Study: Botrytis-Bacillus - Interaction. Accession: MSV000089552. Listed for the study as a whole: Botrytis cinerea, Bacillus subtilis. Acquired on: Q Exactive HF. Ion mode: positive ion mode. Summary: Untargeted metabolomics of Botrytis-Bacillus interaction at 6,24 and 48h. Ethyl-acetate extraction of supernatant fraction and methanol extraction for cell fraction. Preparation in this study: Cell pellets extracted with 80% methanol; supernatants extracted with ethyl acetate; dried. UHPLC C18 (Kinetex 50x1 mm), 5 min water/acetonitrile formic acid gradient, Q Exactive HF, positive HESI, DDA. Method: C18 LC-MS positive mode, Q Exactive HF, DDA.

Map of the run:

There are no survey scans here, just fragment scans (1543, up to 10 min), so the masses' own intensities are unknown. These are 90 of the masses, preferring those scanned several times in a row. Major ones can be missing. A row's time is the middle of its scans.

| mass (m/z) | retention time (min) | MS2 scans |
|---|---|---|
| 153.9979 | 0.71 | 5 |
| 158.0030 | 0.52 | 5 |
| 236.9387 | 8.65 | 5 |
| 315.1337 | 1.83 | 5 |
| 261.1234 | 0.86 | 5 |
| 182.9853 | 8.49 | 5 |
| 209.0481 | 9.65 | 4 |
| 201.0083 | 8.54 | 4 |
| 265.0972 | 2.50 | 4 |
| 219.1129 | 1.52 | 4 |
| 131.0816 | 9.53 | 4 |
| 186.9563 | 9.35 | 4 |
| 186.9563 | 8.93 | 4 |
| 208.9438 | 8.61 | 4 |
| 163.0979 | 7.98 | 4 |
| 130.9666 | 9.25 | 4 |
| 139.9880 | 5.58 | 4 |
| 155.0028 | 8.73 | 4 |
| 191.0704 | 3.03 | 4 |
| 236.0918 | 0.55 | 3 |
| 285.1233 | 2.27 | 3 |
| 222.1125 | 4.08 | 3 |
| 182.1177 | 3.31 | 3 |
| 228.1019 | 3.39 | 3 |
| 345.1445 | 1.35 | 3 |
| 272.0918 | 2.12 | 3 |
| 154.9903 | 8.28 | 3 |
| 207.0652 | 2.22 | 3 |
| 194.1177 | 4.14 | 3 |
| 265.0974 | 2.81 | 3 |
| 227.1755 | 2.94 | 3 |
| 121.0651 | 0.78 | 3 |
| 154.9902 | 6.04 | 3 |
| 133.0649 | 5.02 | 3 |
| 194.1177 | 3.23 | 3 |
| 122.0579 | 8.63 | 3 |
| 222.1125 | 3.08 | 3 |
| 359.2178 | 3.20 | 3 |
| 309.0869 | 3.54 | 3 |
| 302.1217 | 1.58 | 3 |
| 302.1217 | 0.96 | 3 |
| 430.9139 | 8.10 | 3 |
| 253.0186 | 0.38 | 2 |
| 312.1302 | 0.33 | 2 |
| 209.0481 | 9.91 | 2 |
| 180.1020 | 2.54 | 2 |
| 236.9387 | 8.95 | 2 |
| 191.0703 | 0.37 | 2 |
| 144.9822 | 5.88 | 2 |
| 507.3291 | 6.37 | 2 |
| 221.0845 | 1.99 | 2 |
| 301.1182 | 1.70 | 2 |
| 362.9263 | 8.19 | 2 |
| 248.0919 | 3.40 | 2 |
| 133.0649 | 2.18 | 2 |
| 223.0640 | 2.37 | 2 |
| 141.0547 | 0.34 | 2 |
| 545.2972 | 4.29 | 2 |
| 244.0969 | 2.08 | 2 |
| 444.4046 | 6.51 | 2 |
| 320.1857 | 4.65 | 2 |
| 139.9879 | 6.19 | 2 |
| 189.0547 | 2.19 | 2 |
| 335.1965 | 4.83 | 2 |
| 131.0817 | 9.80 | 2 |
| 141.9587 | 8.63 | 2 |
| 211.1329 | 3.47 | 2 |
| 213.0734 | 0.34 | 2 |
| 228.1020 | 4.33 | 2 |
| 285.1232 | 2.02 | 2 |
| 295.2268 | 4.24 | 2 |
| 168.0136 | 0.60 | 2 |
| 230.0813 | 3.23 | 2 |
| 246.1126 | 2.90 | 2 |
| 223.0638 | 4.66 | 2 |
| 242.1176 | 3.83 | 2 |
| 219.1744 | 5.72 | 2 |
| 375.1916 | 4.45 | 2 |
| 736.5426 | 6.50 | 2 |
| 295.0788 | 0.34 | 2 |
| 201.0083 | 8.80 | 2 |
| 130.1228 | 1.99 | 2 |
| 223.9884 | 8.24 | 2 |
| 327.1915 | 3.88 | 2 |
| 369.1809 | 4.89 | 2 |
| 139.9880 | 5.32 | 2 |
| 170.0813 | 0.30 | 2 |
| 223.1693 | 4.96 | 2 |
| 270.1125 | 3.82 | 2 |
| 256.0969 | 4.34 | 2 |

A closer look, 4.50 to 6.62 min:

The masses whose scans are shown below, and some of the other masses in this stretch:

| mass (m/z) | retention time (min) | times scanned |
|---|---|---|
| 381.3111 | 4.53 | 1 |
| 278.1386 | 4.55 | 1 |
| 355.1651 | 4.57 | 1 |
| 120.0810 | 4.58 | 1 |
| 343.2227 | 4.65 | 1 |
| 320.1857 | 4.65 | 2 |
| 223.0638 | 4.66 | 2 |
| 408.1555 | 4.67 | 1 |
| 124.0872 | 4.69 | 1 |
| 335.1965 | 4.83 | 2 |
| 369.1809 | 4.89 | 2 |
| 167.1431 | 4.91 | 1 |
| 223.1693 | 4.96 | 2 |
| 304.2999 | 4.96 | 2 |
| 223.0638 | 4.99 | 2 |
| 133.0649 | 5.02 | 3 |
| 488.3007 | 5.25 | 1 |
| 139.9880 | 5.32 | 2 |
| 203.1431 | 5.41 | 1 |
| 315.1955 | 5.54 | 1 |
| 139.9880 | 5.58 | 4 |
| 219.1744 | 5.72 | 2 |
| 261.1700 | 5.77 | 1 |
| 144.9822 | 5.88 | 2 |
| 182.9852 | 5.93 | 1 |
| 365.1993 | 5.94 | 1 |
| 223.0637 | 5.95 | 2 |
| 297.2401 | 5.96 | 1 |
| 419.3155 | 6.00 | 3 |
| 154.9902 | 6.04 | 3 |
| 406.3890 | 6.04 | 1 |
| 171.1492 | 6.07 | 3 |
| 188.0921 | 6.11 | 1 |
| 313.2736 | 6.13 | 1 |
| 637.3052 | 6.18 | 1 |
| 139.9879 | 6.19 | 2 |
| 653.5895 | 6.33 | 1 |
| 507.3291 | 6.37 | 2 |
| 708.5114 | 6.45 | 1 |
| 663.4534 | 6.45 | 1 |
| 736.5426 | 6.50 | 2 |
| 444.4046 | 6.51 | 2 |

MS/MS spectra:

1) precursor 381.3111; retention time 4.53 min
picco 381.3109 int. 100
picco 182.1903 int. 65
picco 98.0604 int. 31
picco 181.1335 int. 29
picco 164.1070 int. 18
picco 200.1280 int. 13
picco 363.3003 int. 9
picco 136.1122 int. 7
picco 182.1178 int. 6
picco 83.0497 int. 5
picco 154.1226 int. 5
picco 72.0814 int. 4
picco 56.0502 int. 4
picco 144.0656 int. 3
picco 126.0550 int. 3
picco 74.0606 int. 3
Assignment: Ion C22H41N2O3+, likely [M+H]+ of C22H40N2O3; structure open. Confidence 0.87.
Candidates for C22H40N2O3 [M+H]+, with the chance of each: CC1(C)CC2(CC(C)(C)N1O)OC1(CCCCCCCCCCC1)NC2=O: 29%; CC1(C)CC2(CC(C)(CO)N1)OC1(CCCCCCCCCCC1)NC2=O (in silico): 4%; not listed: 67%
Peaks: 56.0502 C3H6N+; 72.0814 C4H10N+; 74.0606 C3H8NO+; 83.0497 C5H7O+; 98.0604 C5H8NO+; 126.0550 C6H8NO2+; 136.1122 C9H14N+; 144.0656 C6H10NO3+; 154.1226 C9H16NO+; 164.1070 C10H14NO+; 181.1335 C10H17N2O+; 182.1178 C10H16NO2+; 182.1903 C12H24N+; 200.1280 C10H18NO3+; 363.3003 C22H39N2O2+; 381.3109 C22H41N2O3+ precursor

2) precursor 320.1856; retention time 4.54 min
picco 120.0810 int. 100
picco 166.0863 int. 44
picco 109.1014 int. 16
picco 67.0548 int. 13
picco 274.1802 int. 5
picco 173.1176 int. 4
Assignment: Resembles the [M+H]+ spectrum of 3-hydroxynonanoyl phenylalanine (CCCCCCC(O)CC(=O)NC(Cc1ccccc1)C(=O)O, m/z 322.2013); the precursor differs by -H2. That gives C18H25NO4 ([M+H]+). Reads as two fewer hydrogens (one more ring or double bond). Treat the relationship as a lead only.
Peaks: 67.0548 C5H7+; 109.1014 C8H13+; 120.0810 C8H10N+; 166.0863 C9H12NO2+; 274.1802 C17H24NO2+

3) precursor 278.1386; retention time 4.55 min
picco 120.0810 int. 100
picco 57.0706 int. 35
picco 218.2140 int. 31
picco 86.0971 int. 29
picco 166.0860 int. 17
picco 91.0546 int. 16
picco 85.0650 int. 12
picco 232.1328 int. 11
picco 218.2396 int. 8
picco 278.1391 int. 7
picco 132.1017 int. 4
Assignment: Ion C15H20NO4+, likely [M+H]+ of C15H19NO4; structure open. Confidence 0.97. Likely class: Carboxylic acids and derivatives.
Candidates for C15H19NO4 [M+H]+, with the chance of each: CC(C)CC(=O)C(=O)NC(Cc1ccccc1)C(=O)O (in silico): 15%; CCC(C)C(=O)C(=O)NC(Cc1ccccc1)C(=O)O (in silico): 3%; not listed: 82%
Peaks: 57.0706 C4H9+; 85.0650 C5H9O+; 86.0971 C5H12N+; 91.0546 C7H7+; 120.0810 C8H10N+; 132.1017 C6H14NO2+; 166.0860 C9H12NO2+; 232.1328 C14H18NO2+; 278.1391 C15H20NO4+ precursor

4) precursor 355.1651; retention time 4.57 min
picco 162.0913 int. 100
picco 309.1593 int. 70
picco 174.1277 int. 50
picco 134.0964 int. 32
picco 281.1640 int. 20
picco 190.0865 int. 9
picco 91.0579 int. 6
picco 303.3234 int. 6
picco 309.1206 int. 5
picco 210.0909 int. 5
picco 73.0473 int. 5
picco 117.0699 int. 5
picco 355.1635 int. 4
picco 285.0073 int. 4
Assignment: Ion C20H23N2O4+, likely [M+H]+ of C20H22N2O4; structure open. Confidence 0.97.
Peaks: 117.0699 C9H9+; 134.0964 C9H12N+; 162.0913 C10H12NO+; 174.1277 C12H16N+; 190.0865 C11H12NO2+; 210.0909 C14H12NO+; 355.1635 C20H23N2O4+ precursor

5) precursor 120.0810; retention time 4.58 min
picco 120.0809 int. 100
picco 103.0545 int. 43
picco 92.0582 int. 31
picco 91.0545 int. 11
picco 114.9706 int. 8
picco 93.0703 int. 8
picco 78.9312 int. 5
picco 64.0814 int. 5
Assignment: Composition C8H10N+; not identified further. A better scan would help confirm this. Confidence 0.96.
Peaks: 91.0545 C7H7+; 93.0703 C7H9+; 103.0545 C8H7+; 120.0809 C8H10N+ precursor

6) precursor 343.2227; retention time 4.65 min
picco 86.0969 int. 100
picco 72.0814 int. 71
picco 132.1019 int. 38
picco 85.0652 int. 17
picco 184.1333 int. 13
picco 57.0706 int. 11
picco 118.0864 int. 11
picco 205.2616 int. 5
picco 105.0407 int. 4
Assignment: Ion C17H31N2O5+, likely [M+H]+ of C17H30N2O5; structure open. Confidence 0.98. Likely class: Carboxylic acids and derivatives.
Peaks: 57.0706 C4H9+; 72.0814 C4H10N+; 85.0652 C5H9O+; 86.0969 C5H12N+; 118.0864 C5H12NO2+; 132.1019 C6H14NO2+; 184.1333 C10H18NO2+

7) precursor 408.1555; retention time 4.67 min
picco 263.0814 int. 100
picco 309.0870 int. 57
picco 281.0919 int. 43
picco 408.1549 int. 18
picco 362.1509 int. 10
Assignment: Ion C22H22N3O5+, likely [M+H]+ of C22H21N3O5; structure open. Confidence 0.96.
Candidates for C22H21N3O5 [M+H]+, with the chance of each: CC(C)C(NC(=O)c1cc2c([nH]c3ccccc32)c(-c2ccc(CO)o2)n1)C(=O)O (in silico): 23%; not listed: 77%
Peaks: 263.0814 C16H11N2O2+; 281.0919 C16H13N2O3+; 309.0870 C17H13N2O4+; 362.1509 C21H20N3O3+; 408.1549 C22H22N3O5+ precursor

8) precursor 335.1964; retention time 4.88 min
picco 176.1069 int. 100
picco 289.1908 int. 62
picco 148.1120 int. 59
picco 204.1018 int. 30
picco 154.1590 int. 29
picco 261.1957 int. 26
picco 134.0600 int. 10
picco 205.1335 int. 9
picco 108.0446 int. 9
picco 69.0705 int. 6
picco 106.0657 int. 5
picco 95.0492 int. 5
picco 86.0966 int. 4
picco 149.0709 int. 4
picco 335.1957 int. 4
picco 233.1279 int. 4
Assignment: Ion C18H27N2O4+, likely [M+H]+ of C18H26N2O4; structure open. Confidence 0.86. Likely class: Carboxylic acids and derivatives.
Peaks: 69.0705 C5H9+; 86.0966 C5H12N+; 95.0492 C6H7O+; 106.0657 C7H8N+; 108.0446 C6H6NO+; 134.0600 C8H8NO+; 148.1120 C10H14N+; 149.0709 C8H9N2O+; 154.1590 C10H20N+; 176.1069 C11H14NO+; 204.1018 C12H14NO2+; 205.1335 C12H17N2O+; 261.1957 C16H25N2O+; 289.1908 C17H25N2O2+; 335.1957 C18H27N2O4+ precursor

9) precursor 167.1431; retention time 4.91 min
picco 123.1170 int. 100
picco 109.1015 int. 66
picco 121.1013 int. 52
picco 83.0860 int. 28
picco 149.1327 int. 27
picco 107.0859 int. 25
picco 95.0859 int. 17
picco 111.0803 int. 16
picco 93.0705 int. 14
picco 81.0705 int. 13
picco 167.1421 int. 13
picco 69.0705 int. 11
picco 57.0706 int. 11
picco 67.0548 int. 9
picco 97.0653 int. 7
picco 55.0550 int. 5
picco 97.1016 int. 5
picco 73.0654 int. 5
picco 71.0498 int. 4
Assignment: Ion C11H19O+, likely [M+H]+ of C11H18O; structure open. Confidence 0.77.
Candidates for C11H18O [M+H]+, with the chance of each: 2,6,6-Trimethyl-1-cyclohexene-1-acetaldehyde, CC1=C(CC=O)C(C)(C)CCC1: 39%; 3-(2,2,3-trimethylcyclopent-3-en-1-yl)propanal, CC1=CCC(CCC=O)C1(C)C: 6%; 1-[(1R,2S)-1,2,4-trimethylcyclohex-3-en-1-yl]ethanone, CC(=O)C1(C)CCC(C)=CC1C: 5%; 2-(3,5,5-trimethylcyclohex-2-en-1-yl)acetaldehyde, CC1=CC(CC=O)CC(C)(C)C1: 4%; CC(C)=CC1C(CC=O)C1(C)C: 4%; not listed: 42%
Peaks: 55.0550 C4H7+; 57.0706 C4H9+; 67.0548 C5H7+; 69.0705 C5H9+; 71.0498 C4H7O+; 73.0654 C4H9O+; 81.0705 C6H9+; 83.0860 C6H11+; 93.0705 C7H9+; 95.0859 C7H11+; 97.0653 C6H9O+; 97.1016 C7H13+; 107.0859 C8H11+; 109.1015 C8H13+; 111.0803 C7H11O+; 121.1013 C9H13+; 123.1170 C9H15+; 149.1327 C11H17+; 167.1421 C11H19O+ precursor

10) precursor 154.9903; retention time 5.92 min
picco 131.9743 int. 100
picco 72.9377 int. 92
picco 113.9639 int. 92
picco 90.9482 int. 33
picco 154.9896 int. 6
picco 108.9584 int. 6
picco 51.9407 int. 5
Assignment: Likely inorganic or metal-containing ion. Confidence 0.80.

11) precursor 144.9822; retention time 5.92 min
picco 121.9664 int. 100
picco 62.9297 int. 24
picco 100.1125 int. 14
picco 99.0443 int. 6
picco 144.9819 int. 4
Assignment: Likely inorganic or metal-containing ion. Confidence 0.80.

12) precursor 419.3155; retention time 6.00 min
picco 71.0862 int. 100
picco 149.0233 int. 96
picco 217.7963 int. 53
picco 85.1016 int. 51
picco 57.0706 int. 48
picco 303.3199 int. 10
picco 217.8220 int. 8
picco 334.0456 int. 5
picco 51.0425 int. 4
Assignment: Ion C26H43O4+, likely [M+H]+ of C26H42O4; structure open. Confidence 0.95. Likely class: Benzene and substituted derivatives.
Peaks: 57.0706 C4H9+; 71.0862 C5H11+; 85.1016 C6H13+; 149.0233 C8H5O3+

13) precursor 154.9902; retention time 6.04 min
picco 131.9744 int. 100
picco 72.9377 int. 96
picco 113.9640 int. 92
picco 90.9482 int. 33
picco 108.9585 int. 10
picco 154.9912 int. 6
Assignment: Likely inorganic or metal-containing ion. Confidence 0.80.

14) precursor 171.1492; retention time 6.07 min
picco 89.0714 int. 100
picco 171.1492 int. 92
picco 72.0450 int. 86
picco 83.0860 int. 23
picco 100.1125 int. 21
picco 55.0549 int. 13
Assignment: Ion C9H19N2O+, likely [M+H]+ of C9H18N2O; structure open. Confidence 0.89.
Candidates for C9H18N2O [M+H]+, with the chance of each: 3-Cyclohexyl-1,1-dimethylurea, CN(C)C(=O)NC1CCCCC1: 28%; not listed: 72%
Peaks: 55.0549 C4H7+; 72.0450 C3H6NO+; 83.0860 C6H11+; 89.0714 C3H9N2O+; 100.1125 C6H14N+; 171.1492 C9H19N2O+ precursor

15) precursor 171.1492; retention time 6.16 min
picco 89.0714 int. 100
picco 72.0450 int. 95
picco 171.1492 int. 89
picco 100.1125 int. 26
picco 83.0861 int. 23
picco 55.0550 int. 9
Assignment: Ion C9H19N2O+, likely [M+H]+ of C9H18N2O; structure open. Confidence 0.89.
Candidates for C9H18N2O [M+H]+, with the chance of each: 3-Cyclohexyl-1,1-dimethylurea, CN(C)C(=O)NC1CCCCC1: 28%; not listed: 72%
Peaks: 55.0550 C4H7+; 72.0450 C3H6NO+; 83.0861 C6H11+; 89.0714 C3H9N2O+; 100.1125 C6H14N+; 171.1492 C9H19N2O+ precursor

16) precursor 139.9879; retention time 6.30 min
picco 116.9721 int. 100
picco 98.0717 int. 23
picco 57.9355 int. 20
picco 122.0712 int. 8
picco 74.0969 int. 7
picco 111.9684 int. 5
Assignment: Likely inorganic or metal-containing ion. A better scan would help confirm this. Confidence 0.78.

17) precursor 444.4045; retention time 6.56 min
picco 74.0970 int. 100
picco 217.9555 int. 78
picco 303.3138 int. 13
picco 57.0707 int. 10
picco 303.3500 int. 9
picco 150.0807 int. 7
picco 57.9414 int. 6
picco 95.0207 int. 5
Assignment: Composition C26H54NO4+; not identified further. A better scan would help confirm this. Confidence 0.93.
Candidates for C26H53NO4 [M+H]+, with the chance of each: (1-hydroxy-3-octadecoxypropan-2-yl) N-butylcarbamate, CCCCCCCCCCCCCCCCCCOCC(CO)OC(=O)NCCCC: 18%; not listed: 82%
Peaks: 57.0707 C4H9+; 74.0970 C4H12N+

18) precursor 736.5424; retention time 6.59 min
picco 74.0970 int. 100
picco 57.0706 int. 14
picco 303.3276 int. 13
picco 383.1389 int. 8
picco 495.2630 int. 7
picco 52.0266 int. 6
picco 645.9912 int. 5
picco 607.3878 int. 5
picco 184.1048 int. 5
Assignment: Ion formula probably C51H71NNaO+. A better scan would help confirm this. Confidence 0.86.
Peaks: 57.0706 C4H9+; 74.0970 C4H12N+

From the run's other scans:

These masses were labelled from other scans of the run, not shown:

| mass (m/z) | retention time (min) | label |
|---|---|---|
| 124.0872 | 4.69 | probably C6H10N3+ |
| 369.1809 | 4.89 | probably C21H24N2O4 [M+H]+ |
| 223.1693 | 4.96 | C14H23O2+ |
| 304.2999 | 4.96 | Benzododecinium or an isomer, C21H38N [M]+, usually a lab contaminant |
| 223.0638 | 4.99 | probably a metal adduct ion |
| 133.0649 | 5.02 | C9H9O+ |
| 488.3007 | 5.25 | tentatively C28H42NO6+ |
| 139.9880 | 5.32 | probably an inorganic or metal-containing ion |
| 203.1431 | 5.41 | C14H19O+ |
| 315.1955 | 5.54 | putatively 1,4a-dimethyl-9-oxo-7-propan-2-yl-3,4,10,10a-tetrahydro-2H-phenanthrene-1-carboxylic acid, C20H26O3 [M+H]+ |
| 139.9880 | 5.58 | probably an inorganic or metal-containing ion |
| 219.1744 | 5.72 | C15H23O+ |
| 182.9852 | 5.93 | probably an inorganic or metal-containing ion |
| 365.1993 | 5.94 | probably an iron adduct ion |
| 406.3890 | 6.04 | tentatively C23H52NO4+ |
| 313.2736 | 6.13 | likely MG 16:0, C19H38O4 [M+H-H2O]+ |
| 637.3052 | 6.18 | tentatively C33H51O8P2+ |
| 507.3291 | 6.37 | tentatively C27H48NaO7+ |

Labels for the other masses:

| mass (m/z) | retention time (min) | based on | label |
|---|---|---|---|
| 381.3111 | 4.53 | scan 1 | probably C22H40N2O3 [M+H]+ |
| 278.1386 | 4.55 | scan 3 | probably C15H19NO4 [M+H]+ |
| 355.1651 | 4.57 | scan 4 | probably C20H22N2O4 [M+H]+ |
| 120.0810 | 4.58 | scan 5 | probably C8H10N+ |
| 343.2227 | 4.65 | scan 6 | probably C17H30N2O5 [M+H]+ |
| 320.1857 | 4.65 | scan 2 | probably C18H25NO4 [M+H]+ |
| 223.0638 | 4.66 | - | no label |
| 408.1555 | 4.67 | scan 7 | probably C22H21N3O5 [M+H]+ |
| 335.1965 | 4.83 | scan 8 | probably C18H26N2O4 [M+H]+ |
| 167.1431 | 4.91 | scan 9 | probably C11H18O [M+H]+ |
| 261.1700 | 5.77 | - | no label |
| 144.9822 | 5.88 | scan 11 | probably an inorganic or metal-containing ion |
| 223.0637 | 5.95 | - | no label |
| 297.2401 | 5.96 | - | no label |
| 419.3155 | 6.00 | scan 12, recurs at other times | probably C26H42O4 [M+H]+ (perhaps background, or a peak's tail) |
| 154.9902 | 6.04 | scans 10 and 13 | probably an inorganic or metal-containing ion |
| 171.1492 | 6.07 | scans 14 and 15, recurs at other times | probably C9H18N2O [M+H]+ (perhaps background, or a peak's tail) |
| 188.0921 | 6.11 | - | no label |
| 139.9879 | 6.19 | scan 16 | probably an inorganic or metal-containing ion |
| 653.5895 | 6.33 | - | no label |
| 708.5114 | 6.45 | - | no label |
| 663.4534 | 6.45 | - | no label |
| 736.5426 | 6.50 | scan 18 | tentatively C51H71NNaO+ |
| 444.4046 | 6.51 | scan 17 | probably C26H54NO4+ |